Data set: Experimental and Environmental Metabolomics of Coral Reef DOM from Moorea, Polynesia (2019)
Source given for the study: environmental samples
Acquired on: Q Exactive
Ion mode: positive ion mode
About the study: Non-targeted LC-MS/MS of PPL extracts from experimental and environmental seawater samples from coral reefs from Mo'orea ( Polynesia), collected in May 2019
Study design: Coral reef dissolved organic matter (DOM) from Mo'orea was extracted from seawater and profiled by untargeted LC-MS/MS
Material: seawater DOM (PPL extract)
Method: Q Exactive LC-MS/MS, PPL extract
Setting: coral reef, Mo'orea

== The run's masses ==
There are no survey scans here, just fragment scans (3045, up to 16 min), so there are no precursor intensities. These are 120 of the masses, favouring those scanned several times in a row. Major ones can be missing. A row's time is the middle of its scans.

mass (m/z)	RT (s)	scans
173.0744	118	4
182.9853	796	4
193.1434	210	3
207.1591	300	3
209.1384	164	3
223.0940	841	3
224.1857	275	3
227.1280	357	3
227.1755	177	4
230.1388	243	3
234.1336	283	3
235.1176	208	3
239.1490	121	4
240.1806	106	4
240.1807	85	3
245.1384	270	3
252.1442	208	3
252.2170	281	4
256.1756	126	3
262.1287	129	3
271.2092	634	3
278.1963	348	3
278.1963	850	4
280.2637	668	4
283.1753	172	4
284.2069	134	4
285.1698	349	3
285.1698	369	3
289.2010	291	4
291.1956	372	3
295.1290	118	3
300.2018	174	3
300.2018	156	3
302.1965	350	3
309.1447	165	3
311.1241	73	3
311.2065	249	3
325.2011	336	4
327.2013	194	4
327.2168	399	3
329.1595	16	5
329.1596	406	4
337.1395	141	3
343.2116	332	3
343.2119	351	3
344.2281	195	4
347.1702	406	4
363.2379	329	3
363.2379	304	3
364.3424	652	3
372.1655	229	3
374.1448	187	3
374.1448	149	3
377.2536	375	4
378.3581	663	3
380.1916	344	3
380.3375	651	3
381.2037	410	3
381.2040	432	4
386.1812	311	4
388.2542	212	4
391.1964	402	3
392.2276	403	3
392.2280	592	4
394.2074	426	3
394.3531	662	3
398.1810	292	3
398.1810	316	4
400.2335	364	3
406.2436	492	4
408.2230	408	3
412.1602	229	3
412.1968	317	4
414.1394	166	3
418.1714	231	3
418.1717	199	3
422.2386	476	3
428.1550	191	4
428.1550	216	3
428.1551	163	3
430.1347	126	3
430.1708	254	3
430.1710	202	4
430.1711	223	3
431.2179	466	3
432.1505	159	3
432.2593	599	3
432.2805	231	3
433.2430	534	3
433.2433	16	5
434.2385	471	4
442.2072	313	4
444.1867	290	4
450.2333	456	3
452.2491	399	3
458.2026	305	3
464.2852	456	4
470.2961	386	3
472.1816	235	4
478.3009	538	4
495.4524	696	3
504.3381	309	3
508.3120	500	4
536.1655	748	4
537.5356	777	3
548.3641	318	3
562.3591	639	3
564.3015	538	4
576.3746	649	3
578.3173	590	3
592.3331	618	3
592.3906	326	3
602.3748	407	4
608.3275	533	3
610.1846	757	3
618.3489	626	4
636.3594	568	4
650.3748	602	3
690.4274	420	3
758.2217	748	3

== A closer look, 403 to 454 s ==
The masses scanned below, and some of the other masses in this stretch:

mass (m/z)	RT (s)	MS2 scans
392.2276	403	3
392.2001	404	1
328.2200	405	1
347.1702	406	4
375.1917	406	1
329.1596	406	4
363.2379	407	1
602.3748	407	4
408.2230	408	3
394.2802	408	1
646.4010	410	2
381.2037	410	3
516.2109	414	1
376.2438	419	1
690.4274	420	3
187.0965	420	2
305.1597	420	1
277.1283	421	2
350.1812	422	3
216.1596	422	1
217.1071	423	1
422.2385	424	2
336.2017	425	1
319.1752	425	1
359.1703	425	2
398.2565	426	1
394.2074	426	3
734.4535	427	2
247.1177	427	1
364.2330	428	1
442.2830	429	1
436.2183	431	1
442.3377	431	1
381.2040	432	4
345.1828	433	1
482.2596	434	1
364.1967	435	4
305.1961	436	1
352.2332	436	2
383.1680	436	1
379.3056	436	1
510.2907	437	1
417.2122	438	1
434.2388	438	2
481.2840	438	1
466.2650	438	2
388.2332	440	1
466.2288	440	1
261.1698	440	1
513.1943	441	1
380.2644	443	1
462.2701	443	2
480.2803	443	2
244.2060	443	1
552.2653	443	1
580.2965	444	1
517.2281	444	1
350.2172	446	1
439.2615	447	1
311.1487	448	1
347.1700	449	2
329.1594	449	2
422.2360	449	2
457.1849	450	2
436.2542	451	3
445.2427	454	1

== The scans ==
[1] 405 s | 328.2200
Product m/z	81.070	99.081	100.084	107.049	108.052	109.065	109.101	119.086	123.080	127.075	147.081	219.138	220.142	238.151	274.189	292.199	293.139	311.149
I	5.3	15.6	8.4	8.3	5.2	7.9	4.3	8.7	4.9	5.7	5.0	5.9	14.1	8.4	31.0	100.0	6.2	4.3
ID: Precursor loses 2 H2O to 292.199, 3 H2O to 274.189. Composition C18H31O5+; not identified further. The selected precursor is its M+1 isotope peak.

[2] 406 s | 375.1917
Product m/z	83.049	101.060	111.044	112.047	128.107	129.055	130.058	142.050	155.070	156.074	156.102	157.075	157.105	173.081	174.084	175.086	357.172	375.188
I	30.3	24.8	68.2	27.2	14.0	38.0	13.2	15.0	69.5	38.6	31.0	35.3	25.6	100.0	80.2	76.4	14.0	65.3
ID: Low-mass fragments fit 173.081 C8H13O4+, 156.102 C8H14NO2+, 155.070 C8H11O3+, 111.044 C6H7O2+, 83.049 C5H7O+.

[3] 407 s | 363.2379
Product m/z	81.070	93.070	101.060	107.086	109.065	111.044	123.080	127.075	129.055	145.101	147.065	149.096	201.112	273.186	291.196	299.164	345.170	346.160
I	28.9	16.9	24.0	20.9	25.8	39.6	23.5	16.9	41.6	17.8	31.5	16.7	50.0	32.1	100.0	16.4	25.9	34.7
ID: Ion C18H35O7+, likely [M+H]+ of C18H34O7; structure open. A better scan would help confirm this.

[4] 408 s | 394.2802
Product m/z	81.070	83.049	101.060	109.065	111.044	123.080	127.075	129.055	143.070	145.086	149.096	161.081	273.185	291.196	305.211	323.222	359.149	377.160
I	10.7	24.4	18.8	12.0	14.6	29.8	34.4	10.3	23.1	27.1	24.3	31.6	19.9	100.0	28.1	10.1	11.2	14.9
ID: Best ion formula, uncertain: C19H40NO7+. Another ion of the same compound would help confirm this.

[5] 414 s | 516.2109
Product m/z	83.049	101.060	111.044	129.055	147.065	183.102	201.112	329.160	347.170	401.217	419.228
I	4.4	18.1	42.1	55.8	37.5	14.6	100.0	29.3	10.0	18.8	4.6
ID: Ion C20H38NO12S+, likely [M+NH4]+ of C20H34O12S; structure open.

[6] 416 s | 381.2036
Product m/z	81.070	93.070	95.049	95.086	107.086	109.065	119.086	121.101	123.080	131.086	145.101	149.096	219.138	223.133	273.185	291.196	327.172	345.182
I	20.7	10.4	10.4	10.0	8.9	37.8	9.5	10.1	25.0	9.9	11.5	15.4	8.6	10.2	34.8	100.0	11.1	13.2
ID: Precursor loses 2 H2O to 345.182, 3 H2O to 327.172. Best ion formula, uncertain: C22H30NaO4+. Another ion of the same compound would help confirm this.

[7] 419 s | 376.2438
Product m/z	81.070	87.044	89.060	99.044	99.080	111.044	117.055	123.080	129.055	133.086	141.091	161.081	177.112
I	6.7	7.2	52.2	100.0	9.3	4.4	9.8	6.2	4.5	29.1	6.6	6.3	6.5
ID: Low-mass fragments fit 133.086 C6H13O3+, 117.055 C5H9O3+, 99.080 C6H11O+, 99.044 C5H7O2+, 89.060 C4H9O2+. Commonly read as 133.086 (polyethylene glycol unit), 89.060 (polyethylene glycol unit), though other structures fit. Formula candidates: C17H34N3O6+, score 0.15.

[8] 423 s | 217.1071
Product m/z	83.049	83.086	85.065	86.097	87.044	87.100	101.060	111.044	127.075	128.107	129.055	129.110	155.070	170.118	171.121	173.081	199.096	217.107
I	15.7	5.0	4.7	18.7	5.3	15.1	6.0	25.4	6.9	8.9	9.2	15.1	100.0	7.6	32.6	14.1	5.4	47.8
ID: Low-mass fragments fit 173.081 C8H13O4+, 155.070 C8H11O3+, 111.044 C6H7O2+, 86.097 C5H12N+, 83.049 C5H7O+. Commonly read as 86.097 (leucine or isoleucine immonium), though other structures fit.

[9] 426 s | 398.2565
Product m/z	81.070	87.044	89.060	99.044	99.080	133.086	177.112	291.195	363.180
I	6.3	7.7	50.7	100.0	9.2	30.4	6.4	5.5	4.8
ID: Low-mass fragments fit 133.086 C6H13O3+, 99.080 C6H11O+, 99.044 C5H7O2+, 89.060 C4H9O2+, 87.044 C4H7O2+. Commonly read as 133.086 (polyethylene glycol unit), 89.060 (polyethylene glycol unit), though other structures fit.

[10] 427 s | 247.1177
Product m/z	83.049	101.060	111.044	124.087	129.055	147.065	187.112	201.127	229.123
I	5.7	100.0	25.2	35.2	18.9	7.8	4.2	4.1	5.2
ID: Precursor loses C6H10O4 to 101.060. Best ion formula, uncertain: C11H19O6+.

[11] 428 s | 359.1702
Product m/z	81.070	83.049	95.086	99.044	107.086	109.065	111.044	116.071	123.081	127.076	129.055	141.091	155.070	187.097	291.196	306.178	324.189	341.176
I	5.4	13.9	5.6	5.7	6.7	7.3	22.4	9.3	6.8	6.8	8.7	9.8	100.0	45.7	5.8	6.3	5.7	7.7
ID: Best ion formula, uncertain: C17H27O8+.

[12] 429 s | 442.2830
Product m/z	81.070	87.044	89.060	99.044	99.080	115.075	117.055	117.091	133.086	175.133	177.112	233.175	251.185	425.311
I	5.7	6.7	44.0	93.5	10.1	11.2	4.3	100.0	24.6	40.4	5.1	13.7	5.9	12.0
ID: Best ion formula, uncertain: C20H44NO7S+. Another ion of the same compound would help confirm this.

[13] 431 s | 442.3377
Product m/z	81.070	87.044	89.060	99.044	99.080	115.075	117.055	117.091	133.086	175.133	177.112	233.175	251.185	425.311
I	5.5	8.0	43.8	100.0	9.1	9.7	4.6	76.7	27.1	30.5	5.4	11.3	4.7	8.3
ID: Tentatively PPG (7), CC(O)COC(C)COC(C)COC(C)COC(C)COC(C)COC(C)CO or a related isomer (C21H44O8, [M+NH4]+).

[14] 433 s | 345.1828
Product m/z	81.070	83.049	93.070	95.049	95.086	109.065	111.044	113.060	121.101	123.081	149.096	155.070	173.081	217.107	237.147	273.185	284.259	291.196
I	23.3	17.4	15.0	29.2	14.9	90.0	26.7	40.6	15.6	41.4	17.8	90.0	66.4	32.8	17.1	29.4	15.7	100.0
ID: Low-mass fragments fit 173.081 C8H13O4+, 155.070 C8H11O3+, 123.081 C8H11O+, 113.060 C6H9O2+, 109.065 C7H9O+.

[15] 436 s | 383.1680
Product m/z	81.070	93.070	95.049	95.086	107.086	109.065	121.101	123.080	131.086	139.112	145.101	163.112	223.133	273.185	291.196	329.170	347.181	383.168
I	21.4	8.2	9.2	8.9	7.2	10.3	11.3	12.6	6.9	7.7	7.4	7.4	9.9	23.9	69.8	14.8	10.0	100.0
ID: Ion C17H28NaO8+, likely [M+Na]+ of C17H28O8; structure open. Likely class: Carboxylic acids and derivatives. Another ion of the same compound would help confirm this.

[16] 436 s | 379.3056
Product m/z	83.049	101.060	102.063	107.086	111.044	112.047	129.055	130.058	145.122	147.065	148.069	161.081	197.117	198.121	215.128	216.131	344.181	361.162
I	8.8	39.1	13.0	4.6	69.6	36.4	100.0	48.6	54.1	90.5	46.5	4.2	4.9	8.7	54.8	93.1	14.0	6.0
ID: Best ion formula, uncertain: C20H43O6+. The call may need more than this one scan.

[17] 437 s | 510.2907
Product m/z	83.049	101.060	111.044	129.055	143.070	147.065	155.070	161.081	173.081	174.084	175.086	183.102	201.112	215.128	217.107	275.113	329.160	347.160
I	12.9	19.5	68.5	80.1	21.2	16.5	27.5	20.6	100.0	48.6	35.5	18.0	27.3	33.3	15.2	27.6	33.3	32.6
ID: Best ion formula, uncertain: C23H44NO11+.

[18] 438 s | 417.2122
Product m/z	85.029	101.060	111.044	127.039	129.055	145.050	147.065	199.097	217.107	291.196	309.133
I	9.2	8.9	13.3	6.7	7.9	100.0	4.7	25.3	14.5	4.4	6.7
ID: Best ion formula, uncertain: C20H33O9+.

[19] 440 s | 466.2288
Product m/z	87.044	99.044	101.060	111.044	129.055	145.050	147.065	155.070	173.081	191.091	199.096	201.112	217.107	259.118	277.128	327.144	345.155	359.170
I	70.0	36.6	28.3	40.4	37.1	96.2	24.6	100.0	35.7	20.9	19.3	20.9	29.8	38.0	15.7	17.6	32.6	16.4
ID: Tentatively CC(O)CC(=O)OC(C)CC(=O)OC(C)CC(=O)OC(C)CC(=O)OC(C)CC(=O)O or a related isomer (C20H32O11, [M+NH4]+).
Ranked candidates for C20H32O11 [M+NH4]+: CC(O)CC(=O)OC(C)CC(=O)OC(C)CC(=O)OC(C)CC(=O)OC(C)CC(=O)O 0.27; not listed 0.73

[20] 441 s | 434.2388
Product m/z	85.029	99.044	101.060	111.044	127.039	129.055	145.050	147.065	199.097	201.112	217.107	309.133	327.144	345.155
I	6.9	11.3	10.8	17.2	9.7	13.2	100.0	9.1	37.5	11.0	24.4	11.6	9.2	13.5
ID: Ion C20H36NO9+, likely [M+NH4]+ of C20H32O9; structure open.

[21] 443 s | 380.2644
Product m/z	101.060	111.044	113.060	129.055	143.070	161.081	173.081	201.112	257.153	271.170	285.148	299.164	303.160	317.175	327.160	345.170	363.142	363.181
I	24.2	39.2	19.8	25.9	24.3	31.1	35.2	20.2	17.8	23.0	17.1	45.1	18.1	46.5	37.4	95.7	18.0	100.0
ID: Composition C18H38NO7+; not identified further. A better scan would help confirm this. Much of the strong signal is not assigned to this ion.

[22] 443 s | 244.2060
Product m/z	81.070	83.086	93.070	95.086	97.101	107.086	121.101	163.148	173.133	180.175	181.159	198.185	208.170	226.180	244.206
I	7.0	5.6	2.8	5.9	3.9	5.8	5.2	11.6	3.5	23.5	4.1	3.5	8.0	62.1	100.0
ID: Best ion formula, uncertain: C17H26N+. A better scan would help confirm this.

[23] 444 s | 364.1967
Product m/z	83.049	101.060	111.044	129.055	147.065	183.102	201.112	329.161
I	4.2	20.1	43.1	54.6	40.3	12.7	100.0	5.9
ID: Tentatively 6-[4-(5-carboxypentanoyloxy)butoxy]-6-oxohexanoic acid, O=C(O)CCCCC(=O)OCCCCOC(=O)CCCCC(=O)O or a related isomer (C16H26O8, [M+NH4]+). Likely class: Carboxylic acids and derivatives.
Ranked candidates for C16H26O8 [M+NH4]+: 6-[4-(5-carboxypentanoyloxy)butoxy]-6-oxohexanoic acid, O=C(O)CCCCC(=O)OCCCCOC(=O)CCCCC(=O)O 0.41; 6-[3-(5-carboxypentanoyloxy)butoxy]-6-oxohexanoic acid, CC(CCOC(=O)CCCCC(=O)O)OC(=O)CCCCC(=O)O 0.15; not listed 0.44

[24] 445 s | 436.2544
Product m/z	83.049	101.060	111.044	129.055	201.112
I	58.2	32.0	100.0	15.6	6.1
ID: Likely (AA-BD)2 linear, O=C(O)CCCCC(=O)OCCCCOC(=O)CCCCC(=O)OCCCCO or a close isomer (C20H34O9, [M+NH4]+).
Ranked candidates for C20H34O9 [M+NH4]+: (AA-BD)2 linear, O=C(O)CCCCC(=O)OCCCCOC(=O)CCCCC(=O)OCCCCO 0.45; O=C(O)CCCCC(=O)OCCCCOCCCCOC(=O)CCCCC(=O)O (in silico) 0.03; not listed 0.52

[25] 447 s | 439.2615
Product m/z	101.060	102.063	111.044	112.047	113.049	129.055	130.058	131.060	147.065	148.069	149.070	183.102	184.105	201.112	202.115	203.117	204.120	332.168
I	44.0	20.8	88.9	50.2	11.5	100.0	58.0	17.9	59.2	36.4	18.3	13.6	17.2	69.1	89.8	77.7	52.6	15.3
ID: Low-mass fragments fit 111.044 C6H7O2+, 101.060 C5H9O2+.

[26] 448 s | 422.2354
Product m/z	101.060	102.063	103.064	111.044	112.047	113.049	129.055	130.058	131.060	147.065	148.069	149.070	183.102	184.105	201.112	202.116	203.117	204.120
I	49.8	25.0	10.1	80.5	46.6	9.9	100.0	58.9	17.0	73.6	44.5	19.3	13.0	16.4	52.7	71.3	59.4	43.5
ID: Low-mass fragments fit 111.044 C6H7O2+, 101.060 C5H9O2+.

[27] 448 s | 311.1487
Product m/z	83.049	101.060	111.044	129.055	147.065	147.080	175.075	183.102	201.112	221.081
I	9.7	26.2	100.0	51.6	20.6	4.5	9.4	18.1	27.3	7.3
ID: Ion C16H23O6+, likely [M+H]+ of C16H22O6; structure open. A better scan would help confirm this.
Ranked candidates for C16H22O6 [M+H]+: COC(=O)CCc1oc(CCCC(C)=O)c(C)c1C(=O)OC 0.12; trimethyl 6,7-dimethylidenecyclooctane-1,1,4-tricarboxylate, C=C1CC(C(=O)OC)CCC(C(=O)OC)(C(=O)OC)CC1=C 0.03; not listed 0.85

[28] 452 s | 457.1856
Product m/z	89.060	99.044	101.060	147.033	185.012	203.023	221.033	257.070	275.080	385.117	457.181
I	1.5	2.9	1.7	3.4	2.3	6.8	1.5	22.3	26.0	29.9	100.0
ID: Low-mass fragments fit 101.060 C5H9O2+, 99.044 C5H7O2+.

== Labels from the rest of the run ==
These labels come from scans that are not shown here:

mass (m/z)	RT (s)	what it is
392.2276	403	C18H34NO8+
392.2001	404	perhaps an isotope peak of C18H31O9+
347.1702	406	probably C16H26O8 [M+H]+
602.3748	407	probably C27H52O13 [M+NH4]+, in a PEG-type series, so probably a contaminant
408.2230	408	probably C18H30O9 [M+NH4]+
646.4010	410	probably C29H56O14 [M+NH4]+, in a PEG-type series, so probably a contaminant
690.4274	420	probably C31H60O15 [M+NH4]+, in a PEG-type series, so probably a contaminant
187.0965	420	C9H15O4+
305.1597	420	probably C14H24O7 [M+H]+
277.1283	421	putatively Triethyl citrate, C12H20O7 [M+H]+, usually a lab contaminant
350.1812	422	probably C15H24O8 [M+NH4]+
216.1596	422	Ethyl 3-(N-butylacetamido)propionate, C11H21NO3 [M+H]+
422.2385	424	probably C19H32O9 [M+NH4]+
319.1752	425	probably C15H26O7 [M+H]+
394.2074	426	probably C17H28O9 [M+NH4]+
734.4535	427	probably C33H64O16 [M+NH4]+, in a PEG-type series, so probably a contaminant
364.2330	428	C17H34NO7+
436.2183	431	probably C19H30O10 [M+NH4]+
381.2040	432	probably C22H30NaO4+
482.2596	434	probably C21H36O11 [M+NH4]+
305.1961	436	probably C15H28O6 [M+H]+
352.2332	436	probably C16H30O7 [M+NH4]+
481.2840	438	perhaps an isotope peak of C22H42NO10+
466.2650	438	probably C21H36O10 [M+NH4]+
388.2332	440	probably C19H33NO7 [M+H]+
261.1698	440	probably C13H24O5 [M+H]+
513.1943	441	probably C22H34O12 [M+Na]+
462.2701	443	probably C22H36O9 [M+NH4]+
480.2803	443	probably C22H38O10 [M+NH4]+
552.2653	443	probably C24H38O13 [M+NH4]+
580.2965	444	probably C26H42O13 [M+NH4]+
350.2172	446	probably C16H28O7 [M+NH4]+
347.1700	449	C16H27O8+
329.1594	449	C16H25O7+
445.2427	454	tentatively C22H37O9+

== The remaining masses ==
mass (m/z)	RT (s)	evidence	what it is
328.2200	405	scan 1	perhaps an isotope peak of C18H31O5+
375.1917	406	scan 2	no label
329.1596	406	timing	probably [M+H-H2O]+ of the molecule that gives 347.1702 (C16H26O8)
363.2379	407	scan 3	probably C18H34O7 [M+H]+
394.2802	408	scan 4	tentatively C19H40NO7+
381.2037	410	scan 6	tentatively C22H30NaO4+
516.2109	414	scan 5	probably C20H34O12S [M+NH4]+
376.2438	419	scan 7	no label
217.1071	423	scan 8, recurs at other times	no label (perhaps background, or a peak's tail)
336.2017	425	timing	probably [M+NH4]+ of the molecule that gives 319.1752 (C15H26O7)
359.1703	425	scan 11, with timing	probably [M+H-H2O]+ of the molecule that gives 394.2074 (C17H28O9)
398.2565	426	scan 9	no label
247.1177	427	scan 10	tentatively C11H19O6+
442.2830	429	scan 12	tentatively C20H44NO7S+
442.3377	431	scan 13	tentatively PPG (7) or an isomer, C21H44O8 [M+NH4]+, usually a lab contaminant
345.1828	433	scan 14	no label
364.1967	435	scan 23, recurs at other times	tentatively 6-[4-(5-carboxypentanoyloxy)butoxy]-6-oxohexanoic acid or an isomer, C16H26O8 [M+NH4]+, usually a lab contaminant (perhaps background, or a peak's tail)
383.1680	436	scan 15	probably C17H28O8 [M+Na]+
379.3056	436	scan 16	tentatively C20H43O6+
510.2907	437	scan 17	tentatively C23H44NO11+
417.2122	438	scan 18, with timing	probably [M+H]+ of the molecule that gives 434.2388 (C20H32O9)
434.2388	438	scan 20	probably C20H32O9 [M+NH4]+
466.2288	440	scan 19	tentatively CC(O)CC(=O)OC(C)CC(=O)OC(C)CC(=O)OC(C)CC(=O)OC(C)CC(=O)O or an isomer, C20H32O11 [M+NH4]+
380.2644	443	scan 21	probably C18H38NO7+ (the spectrum may be mixed)
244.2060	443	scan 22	tentatively C17H26N+
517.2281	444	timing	probably [M+H-H2O]+ of the molecule that gives 552.2653 (C24H38O13)
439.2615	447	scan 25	no label
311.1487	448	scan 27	probably C16H22O6 [M+H]+
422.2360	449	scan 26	no label
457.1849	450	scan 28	no label
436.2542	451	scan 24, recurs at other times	likely (AA-BD)2 linear or an isomer, C20H34O9 [M+NH4]+, usually a lab contaminant (perhaps background, or a peak's tail)

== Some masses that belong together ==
- At 406 s, 2 masses probably come from one molecule, C16H26O8: 347.1702 [M+H]+ and 329.1596 [M+H-H2O]+.
- At 425 s, 2 masses probably come from one molecule, C15H26O7: 319.1752 [M+H]+ and 336.2017 [M+NH4]+.
- At 426 s, 2 masses probably come from one molecule, C17H28O9: 394.2074 [M+NH4]+ and 359.1703 [M+H-H2O]+.
- At 438 s, 2 masses probably come from one molecule, C20H32O9: 434.2388 [M+NH4]+ and 417.2122 [M+H]+.
- At 443 s, 2 masses probably come from one molecule, C24H38O13: 552.2653 [M+NH4]+ and 517.2281 [M+H-H2O]+.